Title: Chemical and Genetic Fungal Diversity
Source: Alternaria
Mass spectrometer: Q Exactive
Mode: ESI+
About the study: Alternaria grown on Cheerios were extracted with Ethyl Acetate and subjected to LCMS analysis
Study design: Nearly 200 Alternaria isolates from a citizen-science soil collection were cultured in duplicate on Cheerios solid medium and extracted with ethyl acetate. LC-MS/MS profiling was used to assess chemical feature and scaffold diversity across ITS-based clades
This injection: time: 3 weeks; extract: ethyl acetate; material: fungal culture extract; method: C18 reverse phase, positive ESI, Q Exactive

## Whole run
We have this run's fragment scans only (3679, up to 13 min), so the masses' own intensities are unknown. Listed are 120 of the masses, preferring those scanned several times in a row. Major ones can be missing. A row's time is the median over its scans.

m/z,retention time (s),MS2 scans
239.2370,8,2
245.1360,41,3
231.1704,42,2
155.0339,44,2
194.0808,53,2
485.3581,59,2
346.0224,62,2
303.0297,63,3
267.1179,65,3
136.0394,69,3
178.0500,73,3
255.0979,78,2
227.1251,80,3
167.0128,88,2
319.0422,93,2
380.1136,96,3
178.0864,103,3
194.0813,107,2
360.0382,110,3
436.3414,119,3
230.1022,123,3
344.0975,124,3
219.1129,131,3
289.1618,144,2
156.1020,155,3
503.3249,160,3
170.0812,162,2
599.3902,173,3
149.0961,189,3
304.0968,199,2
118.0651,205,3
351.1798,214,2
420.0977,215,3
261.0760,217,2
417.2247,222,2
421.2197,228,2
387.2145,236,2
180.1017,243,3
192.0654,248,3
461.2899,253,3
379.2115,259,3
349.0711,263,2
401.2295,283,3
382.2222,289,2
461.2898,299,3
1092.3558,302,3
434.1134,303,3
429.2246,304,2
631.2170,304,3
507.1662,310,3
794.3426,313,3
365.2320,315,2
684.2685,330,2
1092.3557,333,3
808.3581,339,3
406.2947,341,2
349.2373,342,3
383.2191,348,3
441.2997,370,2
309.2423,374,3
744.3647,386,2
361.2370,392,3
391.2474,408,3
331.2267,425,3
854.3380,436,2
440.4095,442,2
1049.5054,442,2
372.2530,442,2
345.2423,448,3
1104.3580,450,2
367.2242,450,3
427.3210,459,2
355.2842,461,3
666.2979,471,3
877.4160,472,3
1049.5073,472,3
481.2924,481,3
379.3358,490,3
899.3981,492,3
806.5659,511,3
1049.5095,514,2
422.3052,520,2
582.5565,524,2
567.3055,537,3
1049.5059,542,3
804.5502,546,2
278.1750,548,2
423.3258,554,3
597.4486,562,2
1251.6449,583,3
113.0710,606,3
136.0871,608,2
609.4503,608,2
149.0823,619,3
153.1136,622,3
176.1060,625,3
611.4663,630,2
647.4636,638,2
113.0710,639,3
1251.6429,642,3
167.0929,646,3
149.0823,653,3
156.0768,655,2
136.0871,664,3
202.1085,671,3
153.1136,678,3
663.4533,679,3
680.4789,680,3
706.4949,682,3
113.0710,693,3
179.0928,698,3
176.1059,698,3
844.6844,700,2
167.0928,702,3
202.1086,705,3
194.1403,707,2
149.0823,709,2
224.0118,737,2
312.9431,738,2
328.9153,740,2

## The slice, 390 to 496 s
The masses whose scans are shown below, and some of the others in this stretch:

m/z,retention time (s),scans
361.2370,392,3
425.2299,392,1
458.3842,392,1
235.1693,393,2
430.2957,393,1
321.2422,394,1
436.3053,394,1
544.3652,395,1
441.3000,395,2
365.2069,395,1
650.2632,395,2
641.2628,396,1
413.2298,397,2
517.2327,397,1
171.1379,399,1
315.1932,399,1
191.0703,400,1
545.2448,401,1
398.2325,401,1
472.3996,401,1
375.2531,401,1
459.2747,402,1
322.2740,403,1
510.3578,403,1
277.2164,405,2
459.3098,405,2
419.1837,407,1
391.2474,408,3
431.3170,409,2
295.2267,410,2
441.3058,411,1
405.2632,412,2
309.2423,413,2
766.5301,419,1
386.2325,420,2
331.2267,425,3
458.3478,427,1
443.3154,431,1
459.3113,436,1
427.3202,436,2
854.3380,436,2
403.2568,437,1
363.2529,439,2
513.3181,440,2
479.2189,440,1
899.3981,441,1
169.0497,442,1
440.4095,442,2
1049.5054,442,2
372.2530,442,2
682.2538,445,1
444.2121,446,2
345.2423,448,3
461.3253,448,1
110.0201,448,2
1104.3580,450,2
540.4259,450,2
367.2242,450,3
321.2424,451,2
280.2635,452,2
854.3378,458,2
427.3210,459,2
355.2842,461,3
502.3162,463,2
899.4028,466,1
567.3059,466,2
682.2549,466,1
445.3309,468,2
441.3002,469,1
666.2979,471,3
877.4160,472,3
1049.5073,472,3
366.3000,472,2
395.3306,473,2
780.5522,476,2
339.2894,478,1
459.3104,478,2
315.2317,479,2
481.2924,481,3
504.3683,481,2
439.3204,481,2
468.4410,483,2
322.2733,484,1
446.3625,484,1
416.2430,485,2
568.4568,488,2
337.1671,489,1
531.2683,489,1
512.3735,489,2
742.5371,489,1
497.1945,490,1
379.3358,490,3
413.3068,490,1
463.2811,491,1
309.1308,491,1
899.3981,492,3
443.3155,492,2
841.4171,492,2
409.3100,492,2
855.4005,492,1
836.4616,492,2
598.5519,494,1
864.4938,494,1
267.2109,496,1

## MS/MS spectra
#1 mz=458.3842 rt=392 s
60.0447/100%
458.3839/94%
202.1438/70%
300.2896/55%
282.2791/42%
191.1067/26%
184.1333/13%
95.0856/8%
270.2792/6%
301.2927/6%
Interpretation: Tentatively the lipid Cer 26:0;O5 (C26H53NO6, [M+H-H2O]+). Confidence 0.56.

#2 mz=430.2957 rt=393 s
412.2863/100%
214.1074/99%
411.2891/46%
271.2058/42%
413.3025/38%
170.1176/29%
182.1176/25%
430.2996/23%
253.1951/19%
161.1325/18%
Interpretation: Precursor loses H2O to 412.2863. [M+H]+ of C26H39NO4; best candidate, uncertain: CCC(C)c1c(O)c(C(=O)C2C3C(C)CC(C)CC3C=CC2C2(C)OC2C)c(O)n1C. Confidence 0.55.
Candidates for C26H39NO4 [M+H]+, with the chance of each:
  0.55 CCC(C)c1c(O)c(C(=O)C2C3C(C)CC(C)CC3C=CC2C2(C)OC2C)c(O)n1C
  0.06 C=C(C(C)O)C1C=CC2CC(C)CC(C)C2C1C(O)=C1C(=O)C(C(C)CC)N(C)C1=O
  0.05 CC1=CC2CC(C)CC(C)C2C(C(=O)C2=C(O)C(C(C)C)N(C)C2=O)C1C1(C)OC1C
  0.03 CC(C)CC1C(=O)C(=C(O)C2C3C(C)CC(C)CC3C=CC2C2(C)OC2C)C(=O)N1C
  0.31 none of these

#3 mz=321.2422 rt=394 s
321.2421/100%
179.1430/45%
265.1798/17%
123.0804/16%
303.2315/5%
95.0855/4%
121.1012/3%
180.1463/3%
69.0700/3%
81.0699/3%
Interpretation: Precursor loses H2O to 303.2315, C4H8 to 265.1798. Tentatively the lipid FA 20:4;O (C20H32O3, [M+H]+). Confidence 0.53.

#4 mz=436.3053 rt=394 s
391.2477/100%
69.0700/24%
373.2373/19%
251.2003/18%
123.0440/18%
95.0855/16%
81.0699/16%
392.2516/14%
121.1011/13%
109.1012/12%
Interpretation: Precursor loses C2H7N to 391.2477. Ion C25H42NO5+, likely [M+NH4]+ of C25H38O5; structure open. Confidence 0.77.

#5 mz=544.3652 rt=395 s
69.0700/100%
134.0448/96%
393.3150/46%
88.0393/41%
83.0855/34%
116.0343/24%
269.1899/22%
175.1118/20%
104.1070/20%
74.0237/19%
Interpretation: By mass alone: 116.0343 C4H6NO3+, 104.1070 C5H14NO+, 88.0393 C3H6NO2+, 83.0855 C6H11+, 69.0700 C5H9+. Commonly read as 104.1070 (choline), though other structures fit. Candidate ion formulas, none certain: C29H54NO6S+ 0.11. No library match.

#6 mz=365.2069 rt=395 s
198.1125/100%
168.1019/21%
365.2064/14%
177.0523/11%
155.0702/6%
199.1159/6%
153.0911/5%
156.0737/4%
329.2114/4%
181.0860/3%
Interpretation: Comes out with scan 3, and the two masses fit one molecule, C20H32O3, as [M+H]+ there and [M+2Na-H]+ here. Without that clue: By mass alone: 155.0702 C8H11O3+. Candidate ion formulas, none certain: C19H29N2O5+ 0.26. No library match.

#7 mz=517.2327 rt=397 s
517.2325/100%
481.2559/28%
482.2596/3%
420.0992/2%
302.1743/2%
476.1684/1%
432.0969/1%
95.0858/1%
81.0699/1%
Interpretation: Precursor loses HCl to 481.2559. Ion C27H39ClNaO6+, likely [M+Na]+ of C27H39ClO6; structure open. Confidence 0.81.

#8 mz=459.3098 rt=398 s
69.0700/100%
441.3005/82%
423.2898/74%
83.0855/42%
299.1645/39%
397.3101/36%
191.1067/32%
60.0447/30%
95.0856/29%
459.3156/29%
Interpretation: Precursor loses H2O to 441.3005, 2 H2O to 423.2898. Ion C28H43O5+, likely [M+H]+ of C28H42O5; structure open. Confidence 0.82.
Candidates for C28H42O5 [M+H]+, with the chance of each:
  0.11 CC(C)C(C)C=CC(C)C1CCC2(O)C3=CC(=O)C45CC(O)CCC4(C)C3(CCC12C)OO5 (in silico)
  0.89 none of these

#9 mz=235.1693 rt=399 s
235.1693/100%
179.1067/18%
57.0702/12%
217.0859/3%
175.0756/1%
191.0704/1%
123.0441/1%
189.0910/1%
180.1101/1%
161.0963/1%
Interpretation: Precursor loses C4H8 to 179.1067. [M+H]+ of C15H22O2, probably 3,5-Ditert-butyl-4-hydroxybenzaldehyde, CC(C)(C)c1cc(C=O)cc(C(C)(C)C)c1O. Confidence 0.87.
Candidates for C15H22O2 [M+H]+, with the chance of each:
  0.87 3,5-Ditert-butyl-4-hydroxybenzaldehyde, CC(C)(C)c1cc(C=O)cc(C(C)(C)C)c1O
  0.06 3,5-Di-tert-butylsalicylaldehyde, CC(C)(C)c1cc(C=O)c(O)c(C(C)(C)C)c1
  0.07 none of these

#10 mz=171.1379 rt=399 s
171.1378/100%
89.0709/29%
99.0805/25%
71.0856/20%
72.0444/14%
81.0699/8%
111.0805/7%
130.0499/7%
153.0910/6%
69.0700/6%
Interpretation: Ion C10H19O2+, likely [M+H]+ of C10H18O2; structure open. Confidence 0.97.
Candidates for C10H18O2 [M+H]+, with the chance of each:
  0.12 3-methylnonane-2,4-dione, CCCCCC(=O)C(C)C(C)=O
  0.88 none of these

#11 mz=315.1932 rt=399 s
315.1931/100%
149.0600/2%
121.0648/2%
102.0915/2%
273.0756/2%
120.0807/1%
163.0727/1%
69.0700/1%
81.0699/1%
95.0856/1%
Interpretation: By mass alone: 121.0648 C8H9O+, 120.0807 C8H10N+, 102.0915 C5H12NO+, 81.0699 C6H9+, 69.0700 C5H9+. Commonly read as 120.0807 (phenylalanine immonium), though other structures fit. No confident formula. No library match.

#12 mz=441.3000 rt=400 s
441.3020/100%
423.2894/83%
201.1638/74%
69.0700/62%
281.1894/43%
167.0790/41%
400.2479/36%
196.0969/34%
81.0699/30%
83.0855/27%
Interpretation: Precursor loses H2O to 423.2894. Composition C28H41O4+; not identified further. A better scan would help confirm this. Confidence 0.97.

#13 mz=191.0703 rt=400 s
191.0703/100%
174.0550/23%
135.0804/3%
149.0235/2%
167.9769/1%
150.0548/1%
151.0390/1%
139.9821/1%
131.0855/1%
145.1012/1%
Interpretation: Probably not a sample metabolite as such: calcium adduct ion, CaC5H15N2O3+. Confidence 0.74.

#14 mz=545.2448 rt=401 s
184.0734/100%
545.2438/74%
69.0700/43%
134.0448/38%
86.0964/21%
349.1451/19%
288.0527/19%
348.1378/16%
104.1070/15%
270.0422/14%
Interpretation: Formula C32H33FN2O5 ([M+H]+), rings plus double bonds: 17. No structure assigned.

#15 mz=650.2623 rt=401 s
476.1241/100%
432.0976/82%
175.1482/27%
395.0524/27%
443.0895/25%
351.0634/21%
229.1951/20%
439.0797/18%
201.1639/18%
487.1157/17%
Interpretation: No confident formula. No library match.

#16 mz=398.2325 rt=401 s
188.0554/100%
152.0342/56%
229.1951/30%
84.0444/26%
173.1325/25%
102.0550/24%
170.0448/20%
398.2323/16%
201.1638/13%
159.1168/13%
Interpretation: Ion C24H32NO4+, likely [M+H]+ of C24H31NO4; structure open. Confidence 0.94. Class: Pyrrolines.
Candidates for C24H31NO4 [M+H]+, with the chance of each:
  0.15 Altercrasin E, CC=CC1C=C2C=CC3CC(C)CCC3C2(C)C(=O)C12C(=O)NC(C(C)O)C2=O
  0.10 CC=CC=CC1C=CC2CC(C)C=CC2C1(C)C(O)=C1C(=O)NC(C(C)O)C1=O (in silico)
  0.75 none of these

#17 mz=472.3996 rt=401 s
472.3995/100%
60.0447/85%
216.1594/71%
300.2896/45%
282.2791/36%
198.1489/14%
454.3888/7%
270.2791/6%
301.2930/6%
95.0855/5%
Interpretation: Tentatively the lipid Cer 27:1;O4 (C27H53NO5, [M+H]+). Confidence 0.68.

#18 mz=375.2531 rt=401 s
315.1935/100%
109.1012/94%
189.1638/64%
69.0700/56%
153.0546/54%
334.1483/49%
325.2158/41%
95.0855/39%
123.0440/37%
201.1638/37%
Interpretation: Ion C23H35O4+, likely [M+H]+ of C23H34O4; structure open. Confidence 0.78. Class: Prenol lipids.

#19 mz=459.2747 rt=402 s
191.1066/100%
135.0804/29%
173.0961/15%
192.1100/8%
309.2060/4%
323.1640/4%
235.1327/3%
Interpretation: [M+H]+ of C27H38O6, probably CCCCOCCOCC(O)COc1ccc(C(C)(C)c2ccc(OCC3CO3)cc2)cc1. Confidence 0.71. Class: Benzene and substituted derivatives.
Candidates for C27H38O6 [M+H]+, with the chance of each:
  0.71 CCCCOCCOCC(O)COc1ccc(C(C)(C)c2ccc(OCC3CO3)cc2)cc1
  0.29 none of these

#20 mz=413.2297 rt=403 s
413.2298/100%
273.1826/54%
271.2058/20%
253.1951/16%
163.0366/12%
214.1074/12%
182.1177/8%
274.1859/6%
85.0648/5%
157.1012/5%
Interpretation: Ion C23H34NaO5+, likely [M+Na]+ of C23H34O5; structure open. Confidence 0.77.

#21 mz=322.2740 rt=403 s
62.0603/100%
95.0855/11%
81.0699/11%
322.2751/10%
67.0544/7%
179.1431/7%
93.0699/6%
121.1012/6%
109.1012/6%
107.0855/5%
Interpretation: Tentatively the lipid NAE 18:3 (C20H35NO2, [M+H]+). Confidence 0.97.

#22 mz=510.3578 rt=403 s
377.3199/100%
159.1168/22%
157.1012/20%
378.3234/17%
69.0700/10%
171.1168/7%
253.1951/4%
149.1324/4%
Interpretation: Best ion formula, uncertain: C32H48NO4+. Confidence 0.88.

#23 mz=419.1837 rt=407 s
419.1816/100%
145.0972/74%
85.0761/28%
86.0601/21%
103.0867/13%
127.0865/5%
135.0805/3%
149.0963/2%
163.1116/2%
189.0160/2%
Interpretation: By mass alone: 145.0972 C6H13N2O2+, 127.0865 C6H11N2O+, 103.0867 C4H11N2O+, 86.0601 C4H8NO+, 85.0761 C4H9N2+. No confident formula. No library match.

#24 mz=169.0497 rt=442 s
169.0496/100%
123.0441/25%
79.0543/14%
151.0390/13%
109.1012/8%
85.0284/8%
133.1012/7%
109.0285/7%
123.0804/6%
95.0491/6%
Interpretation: Precursor loses H2O to 151.0390, CH2O2 to 123.0441, C2H4O2 to 109.0285, C2H2O3 to 95.0491. By mass alone: 123.0441 C7H7O2+, 109.0285 C6H5O2+, 95.0491 C6H7O+, 85.0284 C4H5O2+, 79.0543 C6H7+. No confident formula. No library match.

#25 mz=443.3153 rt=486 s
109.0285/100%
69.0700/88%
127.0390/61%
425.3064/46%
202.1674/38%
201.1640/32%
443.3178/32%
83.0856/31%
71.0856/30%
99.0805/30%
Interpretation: Composition C28H43O4+; not identified further. Confidence 0.97.

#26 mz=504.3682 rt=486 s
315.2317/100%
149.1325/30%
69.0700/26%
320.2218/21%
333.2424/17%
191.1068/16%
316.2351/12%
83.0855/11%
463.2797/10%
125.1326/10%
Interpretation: Composition C30H50NO5+; not identified further. Confidence 0.96.

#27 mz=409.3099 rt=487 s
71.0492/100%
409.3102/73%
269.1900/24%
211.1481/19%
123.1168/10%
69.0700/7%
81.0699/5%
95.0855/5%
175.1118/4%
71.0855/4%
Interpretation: Composition C28H41O2+; not identified further. Confidence 0.96.

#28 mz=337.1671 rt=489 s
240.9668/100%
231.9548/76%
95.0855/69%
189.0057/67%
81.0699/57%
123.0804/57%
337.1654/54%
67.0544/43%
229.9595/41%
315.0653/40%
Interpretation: Probably not a sample metabolite as such: nickel adduct ion, NiC18H31O2+. A better scan would help confirm this. Confidence 0.93.

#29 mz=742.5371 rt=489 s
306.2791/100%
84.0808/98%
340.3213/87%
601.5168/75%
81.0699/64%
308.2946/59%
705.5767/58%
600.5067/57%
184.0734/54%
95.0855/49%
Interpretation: Precursor loses C2H8NO4P to 601.5168. Composition C41H77NO8P+; not identified further. A better scan would help confirm this. Confidence 0.96.

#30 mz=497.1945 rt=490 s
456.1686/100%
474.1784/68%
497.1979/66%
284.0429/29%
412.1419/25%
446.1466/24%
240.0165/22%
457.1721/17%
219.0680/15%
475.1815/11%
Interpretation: No confident formula. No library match.

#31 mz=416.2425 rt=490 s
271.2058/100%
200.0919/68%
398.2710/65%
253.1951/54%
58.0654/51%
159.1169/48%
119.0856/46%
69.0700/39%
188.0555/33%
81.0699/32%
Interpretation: Ion C24H34NO5+, likely [M+H]+ of C24H33NO5; structure open. Confidence 0.79.

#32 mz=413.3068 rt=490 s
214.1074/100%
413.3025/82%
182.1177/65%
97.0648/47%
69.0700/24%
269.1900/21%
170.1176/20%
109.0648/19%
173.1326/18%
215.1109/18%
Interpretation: By mass alone: 173.1326 C13H17+, 170.1176 C9H16NO2+, 109.0648 C7H9O+, 97.0648 C6H9O+, 69.0700 C5H9+. No confident formula. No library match.

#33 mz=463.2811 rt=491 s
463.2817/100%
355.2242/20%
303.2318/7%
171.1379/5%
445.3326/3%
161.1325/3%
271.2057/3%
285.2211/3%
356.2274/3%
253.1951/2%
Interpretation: Ion C28H40NaO4+, likely [M+Na]+ of C28H40O4; structure open. Confidence 0.78.
Candidates for C28H40O4 [M+Na]+, with the chance of each:
  0.43 Jiangxienone, CC(C)C(C)C=CC(C)C1CCC2C(=CC(=O)OC3(C)CCC=CC3=O)C(=O)CCC21C
  0.57 none of these

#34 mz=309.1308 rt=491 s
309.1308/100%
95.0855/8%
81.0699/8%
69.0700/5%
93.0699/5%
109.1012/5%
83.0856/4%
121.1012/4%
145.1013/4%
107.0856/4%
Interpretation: Best ion formula, uncertain: C14H22NaO6+. Confidence 0.73.

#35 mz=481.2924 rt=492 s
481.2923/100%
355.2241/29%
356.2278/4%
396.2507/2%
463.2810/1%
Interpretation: Ion C28H42NaO5+, likely [M+Na]+ of C28H42O5; structure open. Confidence 0.84. Class: Prenol lipids.

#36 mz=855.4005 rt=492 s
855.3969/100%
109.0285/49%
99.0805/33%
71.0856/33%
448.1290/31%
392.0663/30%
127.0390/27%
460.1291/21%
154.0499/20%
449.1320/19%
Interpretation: By mass alone: 154.0499 C7H8NO3+, 127.0390 C6H7O3+, 109.0285 C6H5O2+, 99.0805 C6H11O+, 71.0856 C5H11+. No confident formula. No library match.

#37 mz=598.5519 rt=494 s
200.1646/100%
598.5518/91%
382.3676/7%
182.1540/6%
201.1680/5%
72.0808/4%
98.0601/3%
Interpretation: Best ion formula, uncertain: C35H72N3O4+. Confidence 0.50.

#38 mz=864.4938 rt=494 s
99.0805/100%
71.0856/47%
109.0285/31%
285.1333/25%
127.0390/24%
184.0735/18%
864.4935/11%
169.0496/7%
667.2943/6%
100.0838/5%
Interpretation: By mass alone: 169.0496 C8H9O4+, 127.0390 C6H7O3+, 109.0285 C6H5O2+, 99.0805 C6H11O+, 71.0856 C5H11+. No confident formula. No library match.

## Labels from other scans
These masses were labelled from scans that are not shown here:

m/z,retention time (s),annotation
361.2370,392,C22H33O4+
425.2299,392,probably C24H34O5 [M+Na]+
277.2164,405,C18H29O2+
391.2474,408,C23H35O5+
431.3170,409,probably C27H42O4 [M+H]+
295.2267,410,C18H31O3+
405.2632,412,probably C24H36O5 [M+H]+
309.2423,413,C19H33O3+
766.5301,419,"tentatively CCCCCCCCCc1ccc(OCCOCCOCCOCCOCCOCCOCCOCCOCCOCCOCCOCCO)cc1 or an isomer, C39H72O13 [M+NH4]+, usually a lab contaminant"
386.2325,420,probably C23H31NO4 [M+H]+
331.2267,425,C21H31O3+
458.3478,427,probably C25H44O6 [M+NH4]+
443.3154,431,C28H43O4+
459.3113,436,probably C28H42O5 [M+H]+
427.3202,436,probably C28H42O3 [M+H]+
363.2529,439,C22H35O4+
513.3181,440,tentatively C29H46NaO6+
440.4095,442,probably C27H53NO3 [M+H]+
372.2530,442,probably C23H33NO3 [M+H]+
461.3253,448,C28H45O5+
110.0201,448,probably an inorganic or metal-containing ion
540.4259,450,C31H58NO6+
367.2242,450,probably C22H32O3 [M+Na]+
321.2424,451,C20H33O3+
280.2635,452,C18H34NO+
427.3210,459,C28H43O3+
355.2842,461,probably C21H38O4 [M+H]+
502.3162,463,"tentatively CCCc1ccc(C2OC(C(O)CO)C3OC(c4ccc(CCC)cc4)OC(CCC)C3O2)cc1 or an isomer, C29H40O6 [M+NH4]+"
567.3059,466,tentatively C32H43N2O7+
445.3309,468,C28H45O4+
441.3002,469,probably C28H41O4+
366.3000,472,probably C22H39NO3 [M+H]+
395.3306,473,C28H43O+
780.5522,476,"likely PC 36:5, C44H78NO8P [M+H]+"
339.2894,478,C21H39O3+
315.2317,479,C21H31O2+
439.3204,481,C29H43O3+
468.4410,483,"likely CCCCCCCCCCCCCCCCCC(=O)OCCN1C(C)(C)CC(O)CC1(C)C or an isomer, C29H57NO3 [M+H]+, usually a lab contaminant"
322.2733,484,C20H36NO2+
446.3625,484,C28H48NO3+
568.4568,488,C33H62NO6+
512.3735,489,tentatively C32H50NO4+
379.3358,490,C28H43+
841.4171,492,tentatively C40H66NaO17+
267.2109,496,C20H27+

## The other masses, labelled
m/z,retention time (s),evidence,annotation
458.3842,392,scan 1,"tentatively Cer 26:0;O5, C26H53NO6 [M+H-H2O]+"
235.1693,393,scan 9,"likely 3,5-Ditert-butyl-4-hydroxybenzaldehyde, C15H22O2 [M+H]+, usually a lab contaminant"
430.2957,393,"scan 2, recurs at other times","tentatively CCC(C)c1c(O)c(C(=O)C2C3C(C)CC(C)CC3C=CC2C2(C)OC2C)c(O)n1C, C26H39NO4 [M+H]+ (perhaps background, or a peak's tail)"
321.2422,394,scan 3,"tentatively FA 20:4;O, C20H32O3 [M+H]+"
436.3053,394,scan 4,probably C25H38O5 [M+NH4]+
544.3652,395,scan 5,unknown
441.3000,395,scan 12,probably C28H41O4+
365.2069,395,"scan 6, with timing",probably [M+2Na-H]+ of the molecule that gives 321.2422 (tentatively FA 20:4;O)
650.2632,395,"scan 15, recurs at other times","unknown (perhaps background, or a peak's tail)"
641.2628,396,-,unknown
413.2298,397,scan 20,probably C23H34O5 [M+Na]+
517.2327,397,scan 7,probably C27H39ClO6 [M+Na]+
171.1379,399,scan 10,probably C10H18O2 [M+H]+
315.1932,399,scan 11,unknown
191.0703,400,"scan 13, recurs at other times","probably a calcium adduct ion (perhaps background, or a peak's tail)"
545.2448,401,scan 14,probably C32H33FN2O5 [M+H]+
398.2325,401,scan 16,probably C24H31NO4 [M+H]+
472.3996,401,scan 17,"tentatively Cer 27:1;O4, C27H53NO5 [M+H]+"
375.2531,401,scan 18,probably C23H34O4 [M+H]+
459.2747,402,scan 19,"likely CCCCOCCOCC(O)COc1ccc(C(C)(C)c2ccc(OCC3CO3)cc2)cc1, C27H38O6 [M+H]+, usually a lab contaminant"
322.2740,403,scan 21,"tentatively NAE 18:3, C20H35NO2 [M+H]+"
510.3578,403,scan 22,tentatively C32H48NO4+
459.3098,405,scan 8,probably C28H42O5 [M+H]+
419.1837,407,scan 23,unknown
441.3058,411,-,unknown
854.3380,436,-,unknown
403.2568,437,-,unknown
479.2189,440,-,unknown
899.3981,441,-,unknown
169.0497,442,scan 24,unknown
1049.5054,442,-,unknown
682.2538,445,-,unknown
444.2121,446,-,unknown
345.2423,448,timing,probably [M+H]+ of the molecule that gives 367.2242 (C22H32O3)
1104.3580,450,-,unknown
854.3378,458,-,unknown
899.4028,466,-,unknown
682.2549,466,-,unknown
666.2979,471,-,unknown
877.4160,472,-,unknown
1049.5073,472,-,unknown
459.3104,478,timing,probably [M+H]+ of the molecule that gives 481.2924 (C28H42O5)
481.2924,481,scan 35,probably C28H42O5 [M+Na]+
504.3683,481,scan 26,C30H50NO5+
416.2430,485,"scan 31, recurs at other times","probably C24H33NO5 [M+H]+ (perhaps background, or a peak's tail)"
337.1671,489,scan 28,probably a nickel adduct ion
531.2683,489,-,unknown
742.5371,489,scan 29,probably C41H77NO8P+
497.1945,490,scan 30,unknown
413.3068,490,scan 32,unknown
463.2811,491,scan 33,probably C28H40O4 [M+Na]+
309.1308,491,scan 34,tentatively C14H22NaO6+
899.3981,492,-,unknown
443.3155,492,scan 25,C28H43O4+
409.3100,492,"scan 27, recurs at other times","C28H41O2+ (perhaps background, or a peak's tail)"
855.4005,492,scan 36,unknown
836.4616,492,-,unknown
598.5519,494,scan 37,tentatively C35H72N3O4+
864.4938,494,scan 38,unknown

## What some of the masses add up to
- At 394 s, 2 masses probably come from one molecule, tentatively FA 20:4;O (C20H32O3): 321.2422 [M+H]+ and 365.2069 [M+2Na-H]+.
- At 450 s, 2 masses probably come from one molecule, C22H32O3: 367.2242 [M+Na]+ and 345.2423 [M+H]+.
- At 481 s, 2 masses probably come from one molecule, C28H42O5: 481.2924 [M+Na]+ and 459.3104 [M+H]+.